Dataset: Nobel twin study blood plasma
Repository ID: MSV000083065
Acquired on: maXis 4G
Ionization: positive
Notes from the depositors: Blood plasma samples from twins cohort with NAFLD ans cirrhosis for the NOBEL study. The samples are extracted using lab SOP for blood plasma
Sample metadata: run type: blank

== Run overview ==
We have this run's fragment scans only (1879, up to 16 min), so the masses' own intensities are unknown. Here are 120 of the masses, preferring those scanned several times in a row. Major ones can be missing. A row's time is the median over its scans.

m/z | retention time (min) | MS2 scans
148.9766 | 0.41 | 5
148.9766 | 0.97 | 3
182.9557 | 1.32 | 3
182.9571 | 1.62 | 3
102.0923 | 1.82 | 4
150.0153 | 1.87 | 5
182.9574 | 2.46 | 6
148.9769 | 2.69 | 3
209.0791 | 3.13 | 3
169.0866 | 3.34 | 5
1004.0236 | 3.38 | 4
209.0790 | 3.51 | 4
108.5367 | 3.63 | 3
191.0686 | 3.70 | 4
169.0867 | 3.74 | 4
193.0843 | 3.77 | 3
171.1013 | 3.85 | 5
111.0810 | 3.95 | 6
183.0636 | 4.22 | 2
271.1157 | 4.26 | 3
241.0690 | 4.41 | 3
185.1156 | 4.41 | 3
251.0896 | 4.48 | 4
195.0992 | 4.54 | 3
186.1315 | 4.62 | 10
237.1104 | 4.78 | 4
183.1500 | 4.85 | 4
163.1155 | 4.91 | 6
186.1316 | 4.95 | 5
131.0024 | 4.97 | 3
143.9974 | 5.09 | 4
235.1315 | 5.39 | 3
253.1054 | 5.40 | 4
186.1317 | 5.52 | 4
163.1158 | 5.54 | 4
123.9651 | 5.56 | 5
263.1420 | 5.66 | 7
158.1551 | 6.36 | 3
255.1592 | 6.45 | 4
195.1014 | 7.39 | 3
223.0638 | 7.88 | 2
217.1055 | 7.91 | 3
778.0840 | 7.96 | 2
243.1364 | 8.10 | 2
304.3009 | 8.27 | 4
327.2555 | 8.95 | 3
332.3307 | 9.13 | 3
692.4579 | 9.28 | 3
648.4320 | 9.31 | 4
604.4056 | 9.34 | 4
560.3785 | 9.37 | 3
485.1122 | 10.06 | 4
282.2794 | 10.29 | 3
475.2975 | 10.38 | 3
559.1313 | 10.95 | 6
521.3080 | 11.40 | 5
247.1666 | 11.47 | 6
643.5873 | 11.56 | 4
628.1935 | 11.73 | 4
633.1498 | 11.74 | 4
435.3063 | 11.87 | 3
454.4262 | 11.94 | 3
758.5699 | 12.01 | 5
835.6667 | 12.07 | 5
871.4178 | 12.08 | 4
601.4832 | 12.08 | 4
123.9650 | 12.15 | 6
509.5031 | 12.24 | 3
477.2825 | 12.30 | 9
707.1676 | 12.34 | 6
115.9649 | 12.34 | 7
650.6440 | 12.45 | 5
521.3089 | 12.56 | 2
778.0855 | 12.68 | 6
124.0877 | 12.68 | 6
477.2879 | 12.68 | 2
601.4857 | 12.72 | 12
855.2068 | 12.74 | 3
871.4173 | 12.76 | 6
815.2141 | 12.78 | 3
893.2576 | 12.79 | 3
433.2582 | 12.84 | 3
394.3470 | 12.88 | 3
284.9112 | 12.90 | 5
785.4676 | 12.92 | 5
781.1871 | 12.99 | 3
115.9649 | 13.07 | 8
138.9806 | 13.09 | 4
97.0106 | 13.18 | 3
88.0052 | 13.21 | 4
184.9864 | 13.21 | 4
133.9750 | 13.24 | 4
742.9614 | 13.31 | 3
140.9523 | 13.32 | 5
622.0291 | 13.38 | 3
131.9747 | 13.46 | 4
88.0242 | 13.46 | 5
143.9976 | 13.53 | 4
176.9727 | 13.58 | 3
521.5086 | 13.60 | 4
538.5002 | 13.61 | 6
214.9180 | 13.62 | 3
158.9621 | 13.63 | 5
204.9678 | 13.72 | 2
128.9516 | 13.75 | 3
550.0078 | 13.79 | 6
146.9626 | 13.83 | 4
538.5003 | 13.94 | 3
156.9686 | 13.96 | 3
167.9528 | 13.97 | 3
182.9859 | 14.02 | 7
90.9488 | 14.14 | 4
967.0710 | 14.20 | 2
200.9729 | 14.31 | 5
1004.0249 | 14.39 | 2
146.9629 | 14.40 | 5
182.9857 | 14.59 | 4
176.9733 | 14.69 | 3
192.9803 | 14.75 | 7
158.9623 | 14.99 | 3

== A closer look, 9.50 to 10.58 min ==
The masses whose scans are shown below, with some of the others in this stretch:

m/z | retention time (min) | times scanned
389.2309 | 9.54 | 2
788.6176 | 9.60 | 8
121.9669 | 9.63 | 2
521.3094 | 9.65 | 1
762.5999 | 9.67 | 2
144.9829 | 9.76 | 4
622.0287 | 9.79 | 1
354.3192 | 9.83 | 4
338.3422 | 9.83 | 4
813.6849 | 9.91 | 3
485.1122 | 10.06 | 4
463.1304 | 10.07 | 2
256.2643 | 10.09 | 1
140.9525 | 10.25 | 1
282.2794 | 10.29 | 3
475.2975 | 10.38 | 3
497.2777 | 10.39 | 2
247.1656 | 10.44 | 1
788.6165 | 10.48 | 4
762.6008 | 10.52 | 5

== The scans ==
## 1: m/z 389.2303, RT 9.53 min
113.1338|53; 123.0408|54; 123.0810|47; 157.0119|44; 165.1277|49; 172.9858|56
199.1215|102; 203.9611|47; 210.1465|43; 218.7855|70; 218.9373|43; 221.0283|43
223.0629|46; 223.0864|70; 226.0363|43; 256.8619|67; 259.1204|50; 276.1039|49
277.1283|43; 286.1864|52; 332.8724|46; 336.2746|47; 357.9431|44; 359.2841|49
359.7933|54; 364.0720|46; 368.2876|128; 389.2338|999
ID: No confident formula. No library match.

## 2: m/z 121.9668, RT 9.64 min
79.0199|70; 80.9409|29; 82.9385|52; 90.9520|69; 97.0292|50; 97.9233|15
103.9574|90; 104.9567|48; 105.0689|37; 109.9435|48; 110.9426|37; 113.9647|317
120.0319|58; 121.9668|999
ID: Likely inorganic or metal-containing ion.

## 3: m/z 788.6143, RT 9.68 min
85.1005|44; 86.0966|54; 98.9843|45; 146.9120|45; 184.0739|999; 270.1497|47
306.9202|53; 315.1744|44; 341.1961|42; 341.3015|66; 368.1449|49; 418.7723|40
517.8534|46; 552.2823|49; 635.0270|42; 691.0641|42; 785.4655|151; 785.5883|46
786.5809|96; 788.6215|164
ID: Lipid: PC 36:1 (C44H86NO8P, [M+H]+).
Fragment ions: 85.1005 C6H13+ | 86.0966 C5H12N+ | 98.9843 H4O4P+ | 184.0739 C5H15NO4P+ | 270.1497 C17H20NO2+ | 315.1744 C23H23O+ | 788.6215 C44H87NO8P+ precursor

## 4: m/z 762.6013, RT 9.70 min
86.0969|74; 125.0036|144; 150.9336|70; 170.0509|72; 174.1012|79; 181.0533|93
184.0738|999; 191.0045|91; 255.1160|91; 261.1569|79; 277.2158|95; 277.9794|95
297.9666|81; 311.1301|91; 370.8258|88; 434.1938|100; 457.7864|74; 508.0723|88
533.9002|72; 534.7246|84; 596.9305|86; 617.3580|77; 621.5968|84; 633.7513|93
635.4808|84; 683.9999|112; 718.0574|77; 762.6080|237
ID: Fragments are those of a phosphatidylcholine. Mass fits PC 34:0, C42H84NO8P, as [M+H]+.
Fragment ions: 86.0969 C5H12N+ | 184.0738 C5H15NO4P+ | 277.2158 C18H29O2+ | 762.6080 C42H85NO8P+ precursor

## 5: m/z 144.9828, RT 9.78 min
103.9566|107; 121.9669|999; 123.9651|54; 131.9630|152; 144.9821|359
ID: Tentative composition C5H2N2NaS+. This spectrum alone may not be enough to confirm it. Some main peaks are unassigned, so the spectrum may be mixed.

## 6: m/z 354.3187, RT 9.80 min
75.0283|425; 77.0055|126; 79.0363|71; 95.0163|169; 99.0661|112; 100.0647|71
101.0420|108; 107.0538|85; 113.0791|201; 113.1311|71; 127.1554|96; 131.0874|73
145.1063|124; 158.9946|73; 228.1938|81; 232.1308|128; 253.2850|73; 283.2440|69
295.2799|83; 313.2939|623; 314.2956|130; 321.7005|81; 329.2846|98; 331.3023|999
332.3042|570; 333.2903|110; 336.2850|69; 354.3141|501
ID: No confident formula. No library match.

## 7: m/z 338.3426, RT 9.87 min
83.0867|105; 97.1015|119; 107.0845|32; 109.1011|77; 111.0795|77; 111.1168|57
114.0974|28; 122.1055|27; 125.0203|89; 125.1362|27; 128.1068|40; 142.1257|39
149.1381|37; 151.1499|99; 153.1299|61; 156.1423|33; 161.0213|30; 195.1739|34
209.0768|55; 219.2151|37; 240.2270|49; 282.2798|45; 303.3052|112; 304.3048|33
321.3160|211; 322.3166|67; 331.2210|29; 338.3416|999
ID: Likely the lipid FA 22:1 amide (C22H43NO, [M+H]+).

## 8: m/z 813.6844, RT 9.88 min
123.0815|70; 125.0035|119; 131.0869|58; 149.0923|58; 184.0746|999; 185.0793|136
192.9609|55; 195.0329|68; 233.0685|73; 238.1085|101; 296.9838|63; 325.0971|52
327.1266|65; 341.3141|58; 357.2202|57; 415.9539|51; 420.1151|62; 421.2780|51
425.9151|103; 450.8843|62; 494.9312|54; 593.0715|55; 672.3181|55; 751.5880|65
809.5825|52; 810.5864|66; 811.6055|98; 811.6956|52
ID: Level 3: SM 42:2;O2 | C47H93N2O6P | [M+H]+.
Fragment ions: 149.0923 C5H13N2O3+ | 184.0746 C12H10NO+ | 233.0685 C8H14N2O4P+

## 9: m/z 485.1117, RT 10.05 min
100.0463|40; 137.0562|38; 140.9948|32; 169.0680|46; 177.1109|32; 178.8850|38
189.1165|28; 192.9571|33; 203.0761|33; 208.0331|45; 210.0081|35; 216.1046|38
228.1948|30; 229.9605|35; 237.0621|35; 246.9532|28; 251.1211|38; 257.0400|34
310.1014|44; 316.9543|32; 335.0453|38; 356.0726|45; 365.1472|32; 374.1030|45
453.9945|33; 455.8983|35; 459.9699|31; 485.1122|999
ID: Ion formula C23H21F3N2NaO3S+; adduct and structure open. Another ion of the same compound would help confirm this.
Fragment ions: 203.0761 C7H11F3N2Na+ | 216.1046 C10H18NO2S+ | 485.1122 C23H21F3N2NaO3S+ precursor

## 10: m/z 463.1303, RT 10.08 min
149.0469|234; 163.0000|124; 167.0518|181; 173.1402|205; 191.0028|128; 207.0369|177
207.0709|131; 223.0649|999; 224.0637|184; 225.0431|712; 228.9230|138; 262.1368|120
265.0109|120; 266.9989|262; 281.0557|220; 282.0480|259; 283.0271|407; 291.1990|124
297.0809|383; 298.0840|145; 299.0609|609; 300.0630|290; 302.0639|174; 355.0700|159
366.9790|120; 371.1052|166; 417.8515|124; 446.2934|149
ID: Likely siloxane background ion.

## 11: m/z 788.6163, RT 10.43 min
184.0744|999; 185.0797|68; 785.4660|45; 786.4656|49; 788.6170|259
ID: [M+H]+ of PC 36:1, C44H86NO8P (rule-based lipid annotation).

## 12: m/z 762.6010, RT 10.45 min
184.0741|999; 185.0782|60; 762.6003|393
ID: Lipid: PC 34:0 (C42H84NO8P, [M+H]+).
Fragment ions: 184.0741 C5H15NO4P+ | 762.6003 C42H85NO8P+ precursor

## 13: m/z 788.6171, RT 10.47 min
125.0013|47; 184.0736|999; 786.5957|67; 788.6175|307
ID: Fragments are those of a phosphatidylcholine. Mass fits PC 36:1, C44H86NO8P, as [M+H]+.
Fragment ions: 184.0736 C5H15NO4P+ | 788.6175 C44H87NO8P+ precursor

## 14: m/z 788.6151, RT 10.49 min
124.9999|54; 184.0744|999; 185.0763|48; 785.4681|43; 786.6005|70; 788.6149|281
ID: Level 3: PC 36:1 | C44H86NO8P | [M+H]+. Only the total of carbons and double bonds is known.
Fragment ions: 124.9999 C2H6O4P+ | 788.6149 C44H87NO8P+ precursor

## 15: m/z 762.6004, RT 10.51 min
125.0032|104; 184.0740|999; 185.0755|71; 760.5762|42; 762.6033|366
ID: Level 3: PC 34:0 | C42H84NO8P | [M+H]+.
Fragment ions: 184.0740 C5H15NO4P+ | 762.6033 C42H85NO8P+ precursor

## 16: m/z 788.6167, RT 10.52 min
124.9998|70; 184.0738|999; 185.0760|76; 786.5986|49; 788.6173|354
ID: PC 36:1, C44H86NO8P, [M+H]+; phosphatidylcholine by its class-specific fragments.
Fragment ions: 124.9998 C2H6O4P+ | 184.0738 C5H15NO4P+ | 788.6173 C44H87NO8P+ precursor

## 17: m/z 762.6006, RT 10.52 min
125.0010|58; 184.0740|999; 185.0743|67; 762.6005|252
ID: Level 3: PC 34:0 | C42H84NO8P | [M+H]+.
Fragment ions: 184.0740 C5H15NO4P+ | 762.6005 C42H85NO8P+ precursor

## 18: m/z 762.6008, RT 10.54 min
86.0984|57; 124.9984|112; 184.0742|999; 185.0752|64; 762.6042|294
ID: Fragments are those of a phosphatidylcholine. Mass fits PC 34:0, C42H84NO8P, as [M+H]+. Sum composition; the individual chains are not resolved.
Fragment ions: 184.0742 C5H15NO4P+ | 762.6042 C42H85NO8P+ precursor

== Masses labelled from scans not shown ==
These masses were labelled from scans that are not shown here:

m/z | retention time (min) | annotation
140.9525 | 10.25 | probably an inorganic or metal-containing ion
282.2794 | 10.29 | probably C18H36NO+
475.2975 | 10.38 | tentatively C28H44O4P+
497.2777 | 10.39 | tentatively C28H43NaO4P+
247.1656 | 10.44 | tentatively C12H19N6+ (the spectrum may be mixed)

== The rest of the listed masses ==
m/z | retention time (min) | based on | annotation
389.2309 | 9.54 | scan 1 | not assigned
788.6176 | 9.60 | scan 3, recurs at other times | PC 36:1, C44H86NO8P [M+H]+ (perhaps background, or a peak's tail)
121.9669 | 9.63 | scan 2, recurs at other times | probably an inorganic or metal-containing ion (perhaps background, or a peak's tail)
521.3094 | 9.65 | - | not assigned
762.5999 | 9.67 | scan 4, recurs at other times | PC 34:0, C42H84NO8P [M+H]+ (perhaps background, or a peak's tail)
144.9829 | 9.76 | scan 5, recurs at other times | tentatively C5H2N2NaS+ (the spectrum may be mixed) (perhaps background, or a peak's tail)
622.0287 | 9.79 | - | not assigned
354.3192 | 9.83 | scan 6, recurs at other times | not assigned (perhaps background, or a peak's tail)
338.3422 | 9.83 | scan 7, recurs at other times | likely FA 22:1 amide, C22H43NO [M+H]+, usually a lab contaminant (perhaps background, or a peak's tail)
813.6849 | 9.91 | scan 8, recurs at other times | SM 42:2;O2, C47H93N2O6P [M+H]+ (perhaps background, or a peak's tail)
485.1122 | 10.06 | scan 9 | probably C23H21F3N2NaO3S+
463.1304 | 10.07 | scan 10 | probably a siloxane background ion
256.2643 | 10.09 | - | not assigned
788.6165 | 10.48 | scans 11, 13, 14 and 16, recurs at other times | PC 36:1, C44H86NO8P [M+H]+ (perhaps background, or a peak's tail)
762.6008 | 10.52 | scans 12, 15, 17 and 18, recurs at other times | PC 34:0, C42H84NO8P [M+H]+ (perhaps background, or a peak's tail)